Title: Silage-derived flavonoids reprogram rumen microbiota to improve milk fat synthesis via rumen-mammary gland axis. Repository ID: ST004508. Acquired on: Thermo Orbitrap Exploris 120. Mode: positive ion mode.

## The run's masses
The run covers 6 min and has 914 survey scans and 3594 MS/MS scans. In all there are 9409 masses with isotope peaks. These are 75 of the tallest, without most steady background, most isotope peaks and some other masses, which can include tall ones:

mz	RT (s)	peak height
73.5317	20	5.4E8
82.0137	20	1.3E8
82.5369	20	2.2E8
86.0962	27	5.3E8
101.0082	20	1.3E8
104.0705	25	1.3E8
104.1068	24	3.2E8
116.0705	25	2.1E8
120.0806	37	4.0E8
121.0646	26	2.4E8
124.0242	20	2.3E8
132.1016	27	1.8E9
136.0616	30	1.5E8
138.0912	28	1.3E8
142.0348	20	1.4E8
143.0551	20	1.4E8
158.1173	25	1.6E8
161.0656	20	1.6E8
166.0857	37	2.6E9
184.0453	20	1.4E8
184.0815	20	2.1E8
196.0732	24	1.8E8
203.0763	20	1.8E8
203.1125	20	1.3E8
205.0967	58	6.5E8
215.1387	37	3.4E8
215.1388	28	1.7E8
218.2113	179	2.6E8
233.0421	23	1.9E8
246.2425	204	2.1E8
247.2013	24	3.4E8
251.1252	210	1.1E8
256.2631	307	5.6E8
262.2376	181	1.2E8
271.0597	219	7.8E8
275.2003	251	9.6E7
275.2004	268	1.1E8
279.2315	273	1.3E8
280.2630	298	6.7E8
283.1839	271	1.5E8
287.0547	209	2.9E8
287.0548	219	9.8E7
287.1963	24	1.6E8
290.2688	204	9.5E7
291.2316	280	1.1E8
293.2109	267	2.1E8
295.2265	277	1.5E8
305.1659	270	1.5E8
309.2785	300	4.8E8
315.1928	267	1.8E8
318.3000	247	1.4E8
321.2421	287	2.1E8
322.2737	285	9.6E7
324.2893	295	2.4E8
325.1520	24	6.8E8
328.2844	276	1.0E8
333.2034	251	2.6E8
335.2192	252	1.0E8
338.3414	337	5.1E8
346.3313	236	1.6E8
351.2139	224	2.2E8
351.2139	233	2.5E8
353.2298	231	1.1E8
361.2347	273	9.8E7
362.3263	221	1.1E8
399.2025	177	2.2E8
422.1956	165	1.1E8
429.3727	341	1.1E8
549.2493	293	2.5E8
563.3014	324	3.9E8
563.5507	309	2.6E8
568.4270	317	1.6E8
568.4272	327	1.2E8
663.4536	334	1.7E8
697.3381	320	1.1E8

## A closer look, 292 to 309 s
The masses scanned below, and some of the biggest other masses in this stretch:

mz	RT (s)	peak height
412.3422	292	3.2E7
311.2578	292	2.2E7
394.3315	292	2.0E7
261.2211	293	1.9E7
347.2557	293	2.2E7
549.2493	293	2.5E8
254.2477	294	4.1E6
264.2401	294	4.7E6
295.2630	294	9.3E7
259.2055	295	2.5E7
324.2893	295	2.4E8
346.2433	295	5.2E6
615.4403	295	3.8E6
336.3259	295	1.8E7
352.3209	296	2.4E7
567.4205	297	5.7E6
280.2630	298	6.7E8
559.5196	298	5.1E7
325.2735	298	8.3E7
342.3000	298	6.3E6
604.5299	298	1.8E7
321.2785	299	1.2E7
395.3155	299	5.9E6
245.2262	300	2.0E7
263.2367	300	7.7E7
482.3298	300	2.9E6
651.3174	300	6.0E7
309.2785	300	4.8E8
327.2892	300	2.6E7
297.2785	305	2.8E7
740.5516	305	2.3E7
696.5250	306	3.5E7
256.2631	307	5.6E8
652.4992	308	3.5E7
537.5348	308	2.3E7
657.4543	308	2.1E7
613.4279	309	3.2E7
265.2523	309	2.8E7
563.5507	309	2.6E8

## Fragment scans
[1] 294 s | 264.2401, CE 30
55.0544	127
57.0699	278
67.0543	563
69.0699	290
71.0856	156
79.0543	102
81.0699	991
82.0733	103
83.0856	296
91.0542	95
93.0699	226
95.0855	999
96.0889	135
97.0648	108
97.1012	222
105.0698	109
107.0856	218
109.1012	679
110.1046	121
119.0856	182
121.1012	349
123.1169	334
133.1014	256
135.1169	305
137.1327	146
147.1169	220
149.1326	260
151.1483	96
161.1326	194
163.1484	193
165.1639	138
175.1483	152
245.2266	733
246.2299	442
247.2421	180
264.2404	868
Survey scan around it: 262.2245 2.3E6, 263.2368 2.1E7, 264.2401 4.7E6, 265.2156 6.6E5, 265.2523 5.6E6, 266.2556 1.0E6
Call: Tentatively the lipid FA 18:2 (C18H32O2, [M+H-H2O]+). What was isolated is the M+1 isotope of that ion. Confidence 0.50.

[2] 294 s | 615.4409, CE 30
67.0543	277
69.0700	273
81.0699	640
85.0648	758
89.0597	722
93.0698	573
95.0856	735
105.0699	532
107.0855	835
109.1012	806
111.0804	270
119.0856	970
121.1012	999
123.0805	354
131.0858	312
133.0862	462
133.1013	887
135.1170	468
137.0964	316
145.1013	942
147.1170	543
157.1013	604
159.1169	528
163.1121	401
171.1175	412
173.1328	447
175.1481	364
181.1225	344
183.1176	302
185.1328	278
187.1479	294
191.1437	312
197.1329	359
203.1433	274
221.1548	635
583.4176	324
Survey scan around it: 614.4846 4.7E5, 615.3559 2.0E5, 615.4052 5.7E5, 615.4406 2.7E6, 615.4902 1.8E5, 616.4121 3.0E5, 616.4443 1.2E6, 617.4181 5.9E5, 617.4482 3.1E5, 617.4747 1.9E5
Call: Ion formula probably C41H59O4+. Confidence 0.64.
Peak assignments:
  203.1433 = C14H19O+
  197.1329 = C15H17+
  191.1437 = C13H19O+
  187.1479 = C14H19+
  185.1328 = C14H17+
  183.1176 = C14H15+
  181.1225 = C11H17O2+
  175.1481 = C13H19+
  173.1328 = C13H17+
  171.1175 = C13H15+
  163.1121 = C11H15O+
  159.1169 = C12H15+
  157.1013 = C12H13+
  147.1170 = C11H15+
  145.1013 = C11H13+
  137.0964 = C9H13O+
  135.1170 = C10H15+
  133.1013 = C10H13+
  131.0858 = C10H11+
  123.0805 = C8H11O+
  121.1012 = C9H13+
  119.0856 = C9H11+
  111.0804 = C7H11O+
  109.1012 = C8H13+
  107.0855 = C8H11+
  105.0699 = C8H9+
  95.0856 = C7H11+
  93.0698 = C7H9+
  85.0648 = C5H9O+
  81.0699 = C6H9+
  69.0700 = C5H9+
  67.0543 = C5H7+

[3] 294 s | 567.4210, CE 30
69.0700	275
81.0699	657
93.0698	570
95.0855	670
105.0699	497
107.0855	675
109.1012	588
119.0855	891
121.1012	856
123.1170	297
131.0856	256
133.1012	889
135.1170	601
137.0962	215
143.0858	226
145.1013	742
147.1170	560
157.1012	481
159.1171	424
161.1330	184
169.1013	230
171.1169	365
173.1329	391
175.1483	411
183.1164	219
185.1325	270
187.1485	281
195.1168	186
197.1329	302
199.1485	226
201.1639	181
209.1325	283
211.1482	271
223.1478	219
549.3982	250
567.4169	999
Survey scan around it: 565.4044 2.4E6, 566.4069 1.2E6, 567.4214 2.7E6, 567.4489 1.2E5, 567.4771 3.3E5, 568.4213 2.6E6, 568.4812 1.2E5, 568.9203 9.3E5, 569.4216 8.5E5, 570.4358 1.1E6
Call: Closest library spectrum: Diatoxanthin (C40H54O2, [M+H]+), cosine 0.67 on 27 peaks; too weak to name it. Small ions: 173.1329 C13H17+, 171.1169 C13H15+, 169.1013 C13H13+, 161.1330 C12H17+, 159.1171 C12H15+, 157.1012 C12H13+, 147.1170 C11H15+, 145.1013 C11H13+, 143.0858 C11H11+, 137.0962 C9H13O+, 135.1170 C10H15+, 133.1012 C10H13+, 131.0856 C10H11+, 123.1170 C9H15+, 121.1012 C9H13+, 119.0855 C9H11+, 109.1012 C8H13+, 107.0855 C8H11+, 105.0699 C8H9+, 95.0855 C7H11+, 93.0698 C7H9+, 81.0699 C6H9+, 69.0700 C5H9+.

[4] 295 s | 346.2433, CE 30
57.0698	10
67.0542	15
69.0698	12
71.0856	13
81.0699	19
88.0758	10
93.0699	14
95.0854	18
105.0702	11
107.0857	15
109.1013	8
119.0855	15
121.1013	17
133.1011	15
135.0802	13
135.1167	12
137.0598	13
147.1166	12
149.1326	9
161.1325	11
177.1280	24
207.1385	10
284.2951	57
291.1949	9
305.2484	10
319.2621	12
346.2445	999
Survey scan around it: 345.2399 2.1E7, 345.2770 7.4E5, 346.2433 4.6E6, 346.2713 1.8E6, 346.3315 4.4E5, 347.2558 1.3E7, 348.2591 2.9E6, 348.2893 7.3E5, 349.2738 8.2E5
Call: Small ions: 135.1167 C10H15+, 135.0802 C9H11O+, 133.1011 C10H13+, 121.1013 C9H13+, 119.0855 C9H11+, 109.1013 C8H13+, 107.0857 C8H11+, 105.0702 C8H9+, 95.0854 C7H11+, 93.0699 C7H9+, 88.0758 C4H10NO+, 81.0699 C6H9+, 71.0856 C5H11+, 69.0698 C5H9+, 67.0542 C5H7+, 57.0698 C4H9+.

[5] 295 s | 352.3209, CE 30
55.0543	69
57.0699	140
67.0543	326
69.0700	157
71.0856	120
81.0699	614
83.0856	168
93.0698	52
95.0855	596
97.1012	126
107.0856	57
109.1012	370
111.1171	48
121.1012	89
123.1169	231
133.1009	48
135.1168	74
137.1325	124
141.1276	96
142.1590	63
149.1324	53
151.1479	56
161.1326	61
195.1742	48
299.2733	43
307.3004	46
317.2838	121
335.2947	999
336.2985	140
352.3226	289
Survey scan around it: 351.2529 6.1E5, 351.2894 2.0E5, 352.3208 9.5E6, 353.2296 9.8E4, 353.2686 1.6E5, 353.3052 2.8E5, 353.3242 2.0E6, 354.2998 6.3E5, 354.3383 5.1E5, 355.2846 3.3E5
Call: Tentatively the lipid FA 22:3 (C22H38O2, [M+NH4]+). Confidence 0.51.
Peak assignments:
  352.3226 = C22H42NO2+ (precursor)
  335.2947 = C22H39O2+ (NH3 lost)
  317.2838 = C22H37O+ (H2O + NH3 lost)
  307.3004 = C21H39O+ (CH3NO lost)
  299.2733 = C22H35+ (2 H2O + NH3 lost)
  195.1742 = C13H23O+
  161.1326 = C12H17+
  151.1479 = C11H19+
  149.1324 = C11H17+
  141.1276 = C9H17O+
  137.1325 = C10H17+
  135.1168 = C10H15+
  133.1009 = C10H13+
  123.1169 = C9H15+
  121.1012 = C9H13+
  111.1171 = C8H15+
  109.1012 = C8H13+
  107.0856 = C8H11+
  97.1012 = C7H13+
  95.0855 = C7H11+
  93.0698 = C7H9+
  83.0856 = C6H11+
  81.0699 = C6H9+
  71.0856 = C5H11+
  69.0700 = C5H9+
  67.0543 = C5H7+
  57.0699 = C4H9+
  55.0543 = C4H7+

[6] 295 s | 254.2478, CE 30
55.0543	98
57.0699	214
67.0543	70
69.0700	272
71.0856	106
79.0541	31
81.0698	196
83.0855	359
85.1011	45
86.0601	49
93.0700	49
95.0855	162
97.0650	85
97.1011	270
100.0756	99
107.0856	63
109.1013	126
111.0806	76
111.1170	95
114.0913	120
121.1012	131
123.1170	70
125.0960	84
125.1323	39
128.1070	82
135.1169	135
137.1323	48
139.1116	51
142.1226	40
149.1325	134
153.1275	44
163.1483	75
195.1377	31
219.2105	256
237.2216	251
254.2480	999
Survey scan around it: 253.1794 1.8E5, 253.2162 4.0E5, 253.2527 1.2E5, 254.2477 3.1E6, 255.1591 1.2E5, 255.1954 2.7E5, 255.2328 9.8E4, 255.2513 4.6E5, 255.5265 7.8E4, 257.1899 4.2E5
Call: C16H32NO+; most likely C16H31NO as [M+H]+. No structure assigned. Confidence 0.75.
Peak assignments:
  254.2480 = C16H32NO+ (precursor)
  237.2216 = C16H29O+ (NH3 lost)
  219.2105 = C16H27+ (H2O + NH3 lost)
  153.1275 = C10H17O+
  142.1226 = C8H16NO+
  139.1116 = C9H15O+
  137.1323 = C10H17+
  135.1169 = C10H15+
  128.1070 = C7H14NO+
  125.1323 = C9H17+
  125.0960 = C8H13O+
  123.1170 = C9H15+
  121.1012 = C9H13+
  114.0913 = C6H12NO+
  111.1170 = C8H15+
  111.0806 = C7H11O+
  109.1013 = C8H13+
  107.0856 = C8H11+
  100.0756 = C5H10NO+
  97.1011 = C7H13+
  97.0650 = C6H9O+
  95.0855 = C7H11+
  93.0700 = C7H9+
  86.0601 = C4H8NO+
  85.1011 = C6H13+
  83.0855 = C6H11+
  81.0698 = C6H9+
  79.0541 = C6H7+
  71.0856 = C5H11+
  69.0700 = C5H9+
  67.0543 = C5H7+
  57.0699 = C4H9+
  55.0543 = C4H7+

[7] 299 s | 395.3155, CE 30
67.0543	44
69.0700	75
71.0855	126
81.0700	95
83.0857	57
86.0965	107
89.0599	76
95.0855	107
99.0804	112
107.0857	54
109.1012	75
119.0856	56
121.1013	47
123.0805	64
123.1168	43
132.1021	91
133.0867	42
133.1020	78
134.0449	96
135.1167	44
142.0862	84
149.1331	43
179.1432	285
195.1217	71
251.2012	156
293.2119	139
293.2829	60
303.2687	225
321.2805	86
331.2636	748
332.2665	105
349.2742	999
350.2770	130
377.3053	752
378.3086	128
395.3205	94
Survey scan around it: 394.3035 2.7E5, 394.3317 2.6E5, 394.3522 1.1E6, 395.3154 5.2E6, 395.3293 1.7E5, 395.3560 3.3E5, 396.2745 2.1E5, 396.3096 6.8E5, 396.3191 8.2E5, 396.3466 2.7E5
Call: Formula C24H42O4 ([M+H]+), rings plus double bonds: 4. No structure assigned.
Peak assignments:
  377.3053 = C24H41O3+ (H2O lost)
  349.2742 = C22H37O3+ (C2H6O lost)
  331.2636 = C22H35O2+
  303.2687 = C21H35O+ (C3H8O3 lost)
  293.2829 = C20H37O+
  293.2119 = C18H29O3+
  251.2012 = C16H27O2+
  179.1432 = C12H19O+
  149.1331 = C11H17+
  135.1167 = C10H15+
  133.1020 = C10H13+
  123.1168 = C9H15+
  123.0805 = C8H11O+
  121.1013 = C9H13+
  119.0856 = C9H11+
  109.1012 = C8H13+
  107.0857 = C8H11+
  99.0804 = C6H11O+
  95.0855 = C7H11+
  83.0857 = C6H11+
  81.0700 = C6H9+
  71.0855 = C5H11+
  69.0700 = C5H9+
  67.0543 = C5H7+

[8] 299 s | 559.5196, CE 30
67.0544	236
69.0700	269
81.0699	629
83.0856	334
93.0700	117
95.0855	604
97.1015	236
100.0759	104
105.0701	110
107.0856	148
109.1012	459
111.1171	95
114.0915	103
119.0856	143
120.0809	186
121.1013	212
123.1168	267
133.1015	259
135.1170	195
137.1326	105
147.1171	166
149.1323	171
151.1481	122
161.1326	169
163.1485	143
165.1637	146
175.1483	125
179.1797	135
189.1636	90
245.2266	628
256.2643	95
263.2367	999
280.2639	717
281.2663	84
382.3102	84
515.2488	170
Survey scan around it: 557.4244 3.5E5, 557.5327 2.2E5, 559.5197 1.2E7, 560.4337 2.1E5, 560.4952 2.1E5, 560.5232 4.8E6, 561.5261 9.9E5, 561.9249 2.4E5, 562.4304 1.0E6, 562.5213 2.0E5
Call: Composition C36H67N2O2+; not identified further. Confidence 0.97.
Peak assignments:
  280.2639 = C18H34NO+
  263.2367 = C18H31O+
  256.2643 = C16H34NO+
  245.2266 = C18H29+
  189.1636 = C14H21+
  179.1797 = C13H23+
  175.1483 = C13H19+
  165.1637 = C12H21+
  163.1485 = C12H19+
  161.1326 = C12H17+
  151.1481 = C11H19+
  149.1323 = C11H17+
  147.1171 = C11H15+
  137.1326 = C10H17+
  135.1170 = C10H15+
  133.1015 = C10H13+
  123.1168 = C9H15+
  121.1013 = C9H13+
  120.0809 = C8H10N+
  119.0856 = C9H11+
  114.0915 = C6H12NO+
  111.1171 = C8H15+
  109.1012 = C8H13+
  107.0856 = C8H11+
  105.0701 = C8H9+
  100.0759 = C5H10NO+
  97.1015 = C7H13+
  95.0855 = C7H11+
  93.0700 = C7H9+
  83.0856 = C6H11+
  81.0699 = C6H9+
  69.0700 = C5H9+
  67.0544 = C5H7+

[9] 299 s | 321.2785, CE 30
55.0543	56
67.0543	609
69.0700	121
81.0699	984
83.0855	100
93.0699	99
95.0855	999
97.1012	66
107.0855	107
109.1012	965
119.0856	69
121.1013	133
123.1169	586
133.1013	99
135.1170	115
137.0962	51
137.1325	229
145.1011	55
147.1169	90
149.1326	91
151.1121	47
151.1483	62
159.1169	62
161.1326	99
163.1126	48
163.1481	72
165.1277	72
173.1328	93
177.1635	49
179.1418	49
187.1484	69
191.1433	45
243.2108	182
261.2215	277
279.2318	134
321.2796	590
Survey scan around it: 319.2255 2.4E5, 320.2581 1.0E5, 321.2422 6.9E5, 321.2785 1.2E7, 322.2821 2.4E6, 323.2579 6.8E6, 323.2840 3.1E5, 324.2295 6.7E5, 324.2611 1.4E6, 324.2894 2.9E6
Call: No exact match. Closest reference: FA 18:2;O methyl ester ([M+H-H2O]+ 293.2475), shifted by +28.0313 (+C2H4). Ion formula C21H37O2+. Reads as C2H4 more (chain two carbons longer, or two methyls). Treat the relationship as a lead only.
Peak assignments:
  321.2796 = C21H37O2+ (precursor)
  261.2215 = C18H29O+ (C3H8O lost)
  243.2108 = C18H27+
  191.1433 = C13H19O+
  177.1635 = C13H21+
  173.1328 = C13H17+
  163.1481 = C12H19+
  163.1126 = C11H15O+
  161.1326 = C12H17+
  159.1169 = C12H15+
  151.1483 = C11H19+
  149.1326 = C11H17+
  147.1169 = C11H15+
  145.1011 = C11H13+
  137.1325 = C10H17+
  135.1170 = C10H15+
  133.1013 = C10H13+
  123.1169 = C9H15+
  121.1013 = C9H13+
  119.0856 = C9H11+
  109.1012 = C8H13+
  107.0855 = C8H11+
  97.1012 = C7H13+
  95.0855 = C7H11+
  93.0699 = C7H9+
  83.0855 = C6H11+
  81.0699 = C6H9+
  69.0700 = C5H9+
  67.0543 = C5H7+
  55.0543 = C4H7+

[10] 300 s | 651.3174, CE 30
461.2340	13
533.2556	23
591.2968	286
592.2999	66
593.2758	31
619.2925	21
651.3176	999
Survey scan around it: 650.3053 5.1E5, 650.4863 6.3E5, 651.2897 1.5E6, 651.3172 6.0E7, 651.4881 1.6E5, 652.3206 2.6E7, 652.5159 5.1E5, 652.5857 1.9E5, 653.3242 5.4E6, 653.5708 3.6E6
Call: C38H43N4O6+; most likely C38H42N4O6 as [M+H]+. No structure assigned. Confidence 0.92.
Candidates for C38H42N4O6 [M+H]+, with the chance of each:
  0.09 C=CCOC(=O)CCC1C(C)C2=Cc3[nH]c(c(C=C)c3C)C=c3[nH]c(c(CC)c3=CO)C=c3[nH]c4c(c3C)C(=O)C(C(=O)OC)C=4C1N2
  0.04 C=CCOC(=O)CCC1C2=C3c4[nH]c(c(C)c4C4(O)OC34C(=O)OC)C=c3[nH]c(c(C)c3CC)=Cc3[nH]c(c(C)c3C=C)C=C(N2)C1C
  0.87 not listed
Peak assignments:
  651.3176 = C38H43N4O6+ (precursor)
  619.2925 = C37H39N4O5+ (CH4O lost)
  593.2758 = C35H37N4O5+ (C3H6O lost)
  591.2968 = C36H39N4O4+ (C2H4O2 lost)
  533.2556 = C33H33N4O3+

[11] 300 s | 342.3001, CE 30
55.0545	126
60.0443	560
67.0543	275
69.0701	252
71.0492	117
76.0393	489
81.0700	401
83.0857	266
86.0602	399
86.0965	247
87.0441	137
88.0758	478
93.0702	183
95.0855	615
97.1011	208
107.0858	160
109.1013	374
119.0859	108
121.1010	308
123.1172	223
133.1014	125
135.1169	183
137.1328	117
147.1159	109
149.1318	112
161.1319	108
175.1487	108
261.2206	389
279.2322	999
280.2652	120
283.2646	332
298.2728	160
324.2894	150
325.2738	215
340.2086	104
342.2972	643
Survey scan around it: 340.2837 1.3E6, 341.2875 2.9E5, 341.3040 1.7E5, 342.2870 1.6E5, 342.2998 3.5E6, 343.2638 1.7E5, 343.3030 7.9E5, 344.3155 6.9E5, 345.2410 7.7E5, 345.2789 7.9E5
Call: Composition C20H40NO3+; not identified further. Confidence 0.99.
Peak assignments:
  342.2972 = C20H40NO3+ (precursor)
  325.2738 = C20H37O3+ (NH3 lost)
  324.2894 = C20H38NO2+ (H2O lost)
  279.2322 = C18H31O2+
  261.2206 = C18H29O+
  175.1487 = C13H19+
  161.1319 = C12H17+
  149.1318 = C11H17+
  147.1159 = C11H15+
  137.1328 = C10H17+
  135.1169 = C10H15+
  133.1014 = C10H13+
  123.1172 = C9H15+
  121.1010 = C9H13+
  119.0859 = C9H11+
  109.1013 = C8H13+
  107.0858 = C8H11+
  97.1011 = C7H13+
  95.0855 = C7H11+
  93.0702 = C7H9+
  88.0758 = C4H10NO+
  87.0441 = C4H7O2+
  86.0965 = C5H12N+
  86.0602 = C4H8NO+
  83.0857 = C6H11+
  81.0700 = C6H9+
  76.0393 = C2H6NO2+
  71.0492 = C4H7O+
  69.0701 = C5H9+
  67.0543 = C5H7+
  60.0443 = C2H6NO+
  55.0545 = C4H7+

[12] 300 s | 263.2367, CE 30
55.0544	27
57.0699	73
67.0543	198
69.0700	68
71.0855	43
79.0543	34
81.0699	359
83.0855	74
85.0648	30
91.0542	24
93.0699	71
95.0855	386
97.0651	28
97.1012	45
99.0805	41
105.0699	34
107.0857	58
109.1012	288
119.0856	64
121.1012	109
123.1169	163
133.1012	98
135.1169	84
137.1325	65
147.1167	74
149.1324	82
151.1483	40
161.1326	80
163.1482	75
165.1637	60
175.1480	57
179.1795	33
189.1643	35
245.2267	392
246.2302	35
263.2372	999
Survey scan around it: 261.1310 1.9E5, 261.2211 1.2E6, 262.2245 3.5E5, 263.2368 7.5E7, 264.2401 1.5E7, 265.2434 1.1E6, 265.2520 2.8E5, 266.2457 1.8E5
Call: Composition C18H31O+; not identified further. Confidence 1.00.
Peak assignments:
  263.2372 = C18H31O+ (precursor)
  245.2267 = C18H29+ (H2O lost)
  189.1643 = C14H21+ (C4H10O lost)
  179.1795 = C13H23+ (C5H8O lost)
  175.1480 = C13H19+ (C5H12O lost)
  165.1637 = C12H21+ (C6H10O lost)
  163.1482 = C12H19+
  161.1326 = C12H17+
  151.1483 = C11H19+
  149.1324 = C11H17+
  147.1167 = C11H15+
  137.1325 = C10H17+
  135.1169 = C10H15+
  133.1012 = C10H13+
  123.1169 = C9H15+
  121.1012 = C9H13+
  119.0856 = C9H11+
  109.1012 = C8H13+
  107.0857 = C8H11+
  105.0699 = C8H9+
  99.0805 = C6H11O+
  97.1012 = C7H13+
  97.0651 = C6H9O+
  95.0855 = C7H11+
  93.0699 = C7H9+
  91.0542 = C7H7+
  85.0648 = C5H9O+
  83.0855 = C6H11+
  81.0699 = C6H9+
  79.0543 = C6H7+
  71.0855 = C5H11+
  69.0700 = C5H9+
  67.0543 = C5H7+
  57.0699 = C4H9+
  55.0544 = C4H7+

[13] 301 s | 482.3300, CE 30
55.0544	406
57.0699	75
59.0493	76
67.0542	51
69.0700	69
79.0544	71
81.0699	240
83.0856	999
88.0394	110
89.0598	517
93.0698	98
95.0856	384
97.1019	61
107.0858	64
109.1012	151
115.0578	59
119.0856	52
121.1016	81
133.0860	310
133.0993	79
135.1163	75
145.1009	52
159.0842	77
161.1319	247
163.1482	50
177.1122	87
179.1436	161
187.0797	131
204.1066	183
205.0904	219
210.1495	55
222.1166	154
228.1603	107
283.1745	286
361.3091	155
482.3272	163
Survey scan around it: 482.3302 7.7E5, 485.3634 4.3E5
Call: Ion formula probably C27H48NO4S+. The call may need more than this one scan. Confidence 0.62.
Candidates for C27H47NO4S [M+H]+, with the chance of each:
  0.05 CC(CCC(=O)NCCS(C)=O)C1CCC2C3C(O)CC4CC(O)CCC4(C)C3CCC12C
  0.04 CC(CCC(=O)NCCS(C)=O)C1CCC2C3CCC4CC(O)CCC4(C)C3CC(O)C12C
  0.03 CSCCNC(=O)CCC(C)C1CCC2C3C(O)CC4CC(O)CCC4(C)C3CC(O)C12C
  0.88 not listed
Peak assignments:
  482.3272 = C27H48NO4S+ (precursor)
  361.3091 = C24H41O2+
  228.1603 = C12H22NO3+
  222.1166 = C9H20NO3S+
  210.1495 = C12H20NO2+
  187.0797 = C9H15O2S+
  179.1436 = C12H19O+
  163.1482 = C12H19+
  161.1319 = C12H17+
  159.0842 = C8H15OS+
  145.1009 = C11H13+
  135.1163 = C10H15+
  121.1016 = C9H13+
  119.0856 = C9H11+
  115.0578 = C6H11S+
  109.1012 = C8H13+
  107.0858 = C8H11+
  97.1019 = C7H13+
  95.0856 = C7H11+
  93.0698 = C7H9+
  88.0394 = C3H6NO2+
  83.0856 = C6H11+
  81.0699 = C6H9+
  79.0544 = C6H7+
  69.0700 = C5H9+
  67.0542 = C5H7+
  59.0493 = C3H7O+
  57.0699 = C4H9+
  55.0544 = C4H7+

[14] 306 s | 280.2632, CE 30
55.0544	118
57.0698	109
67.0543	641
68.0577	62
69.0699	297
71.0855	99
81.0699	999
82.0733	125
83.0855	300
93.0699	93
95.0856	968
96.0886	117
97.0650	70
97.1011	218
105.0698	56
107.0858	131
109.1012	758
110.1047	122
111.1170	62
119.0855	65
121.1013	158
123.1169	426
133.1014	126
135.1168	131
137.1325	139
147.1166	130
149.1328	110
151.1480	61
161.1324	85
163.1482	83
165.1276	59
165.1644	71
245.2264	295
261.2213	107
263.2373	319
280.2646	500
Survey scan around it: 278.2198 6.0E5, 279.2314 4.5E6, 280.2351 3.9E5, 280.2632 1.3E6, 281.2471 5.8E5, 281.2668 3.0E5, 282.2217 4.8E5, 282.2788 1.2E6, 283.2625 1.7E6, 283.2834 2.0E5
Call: Composition C18H34NO+; not identified further. Confidence 1.00. Class: Fatty Acyls.
Peak assignments:
  280.2646 = C18H34NO+ (precursor)
  263.2373 = C18H31O+ (NH3 lost)
  245.2264 = C18H29+ (H2O + NH3 lost)
  165.1644 = C12H21+
  165.1276 = C11H17O+
  163.1482 = C12H19+
  151.1480 = C11H19+
  149.1328 = C11H17+
  147.1166 = C11H15+
  137.1325 = C10H17+
  135.1168 = C10H15+
  133.1014 = C10H13+
  123.1169 = C9H15+
  121.1013 = C9H13+
  119.0855 = C9H11+
  111.1170 = C8H15+
  109.1012 = C8H13+
  107.0858 = C8H11+
  105.0698 = C8H9+
  97.1011 = C7H13+
  97.0650 = C6H9O+
  95.0856 = C7H11+
  93.0699 = C7H9+
  83.0855 = C6H11+
  81.0699 = C6H9+
  71.0855 = C5H11+
  69.0699 = C5H9+
  67.0543 = C5H7+
  57.0698 = C4H9+
  55.0544 = C4H7+

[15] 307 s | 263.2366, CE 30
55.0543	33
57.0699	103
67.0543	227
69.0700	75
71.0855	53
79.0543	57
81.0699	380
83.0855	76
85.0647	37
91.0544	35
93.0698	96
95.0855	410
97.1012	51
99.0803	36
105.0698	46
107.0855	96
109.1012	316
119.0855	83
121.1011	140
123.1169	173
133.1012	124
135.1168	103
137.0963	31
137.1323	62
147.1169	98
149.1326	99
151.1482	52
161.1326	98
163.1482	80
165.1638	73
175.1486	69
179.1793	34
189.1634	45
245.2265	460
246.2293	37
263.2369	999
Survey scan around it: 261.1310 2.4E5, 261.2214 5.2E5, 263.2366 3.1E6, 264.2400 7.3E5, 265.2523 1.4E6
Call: Composition C18H31O+; not identified further. Confidence 1.00.
Peak assignments:
  263.2369 = C18H31O+ (precursor)
  245.2265 = C18H29+ (H2O lost)
  189.1634 = C14H21+ (C4H10O lost)
  179.1793 = C13H23+ (C5H8O lost)
  175.1486 = C13H19+ (C5H12O lost)
  165.1638 = C12H21+ (C6H10O lost)
  163.1482 = C12H19+
  161.1326 = C12H17+
  151.1482 = C11H19+
  149.1326 = C11H17+
  147.1169 = C11H15+
  137.1323 = C10H17+
  137.0963 = C9H13O+
  135.1168 = C10H15+
  133.1012 = C10H13+
  123.1169 = C9H15+
  121.1011 = C9H13+
  119.0855 = C9H11+
  109.1012 = C8H13+
  107.0855 = C8H11+
  105.0698 = C8H9+
  99.0803 = C6H11O+
  97.1012 = C7H13+
  95.0855 = C7H11+
  93.0698 = C7H9+
  91.0544 = C7H7+
  85.0647 = C5H9O+
  83.0855 = C6H11+
  81.0699 = C6H9+
  79.0543 = C6H7+
  71.0855 = C5H11+
  69.0700 = C5H9+
  67.0543 = C5H7+
  57.0699 = C4H9+
  55.0543 = C4H7+

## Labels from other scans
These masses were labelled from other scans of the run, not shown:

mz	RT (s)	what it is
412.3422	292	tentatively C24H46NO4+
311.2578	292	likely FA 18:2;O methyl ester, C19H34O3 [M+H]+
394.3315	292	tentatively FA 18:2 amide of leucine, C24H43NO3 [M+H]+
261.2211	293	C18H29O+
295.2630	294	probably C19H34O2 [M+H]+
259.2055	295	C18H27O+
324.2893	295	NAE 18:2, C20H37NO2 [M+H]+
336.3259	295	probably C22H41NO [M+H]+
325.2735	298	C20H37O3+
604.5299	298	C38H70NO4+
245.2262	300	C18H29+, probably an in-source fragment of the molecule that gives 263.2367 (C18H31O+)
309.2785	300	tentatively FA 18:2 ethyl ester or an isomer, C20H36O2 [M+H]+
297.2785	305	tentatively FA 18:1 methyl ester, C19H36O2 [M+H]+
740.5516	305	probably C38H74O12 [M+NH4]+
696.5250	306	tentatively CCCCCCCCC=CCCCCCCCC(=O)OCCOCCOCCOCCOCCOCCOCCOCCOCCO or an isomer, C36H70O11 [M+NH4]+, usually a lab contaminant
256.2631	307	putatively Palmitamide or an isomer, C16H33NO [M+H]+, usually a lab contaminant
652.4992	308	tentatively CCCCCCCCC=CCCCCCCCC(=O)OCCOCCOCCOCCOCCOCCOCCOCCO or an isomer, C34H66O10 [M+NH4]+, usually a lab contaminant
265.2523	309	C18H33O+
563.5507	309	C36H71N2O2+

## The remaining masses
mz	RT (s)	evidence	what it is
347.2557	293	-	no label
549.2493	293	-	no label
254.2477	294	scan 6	probably C16H31NO [M+H]+
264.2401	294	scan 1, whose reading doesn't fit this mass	no label
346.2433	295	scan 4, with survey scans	probably an isotope peak of 345.2399
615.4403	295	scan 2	tentatively C41H59O4+
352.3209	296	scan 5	tentatively FA 22:3, C22H38O2 [M+NH4]+
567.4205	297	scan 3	no label
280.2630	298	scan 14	C18H34NO+
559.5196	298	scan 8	C36H67N2O2+
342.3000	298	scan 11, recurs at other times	C20H40NO3+ (perhaps background, or a peak's tail)
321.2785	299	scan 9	C21H37O2+
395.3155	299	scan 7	probably C24H42O4 [M+H]+
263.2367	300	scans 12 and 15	C18H31O+
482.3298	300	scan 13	tentatively C27H48NO4S+
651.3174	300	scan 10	probably C38H42N4O6 [M+H]+
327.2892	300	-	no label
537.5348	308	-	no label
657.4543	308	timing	probably [M+Na]+ of the molecule that gives 652.4992 (C34H66O10), usually a lab contaminant
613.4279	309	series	probably an ethoxylated polymer, in a series with steps of C2H4O

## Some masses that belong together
- At 308 s, 2 masses probably come from one molecule, tentatively CCCCCCCCC=CCCCCCCCC(=O)OCCOCCOCCOCCOCCOCCOCCOCCO or an isomer (C34H66O10), usually a lab contaminant: 652.4992 [M+NH4]+ and 657.4543 [M+Na]+.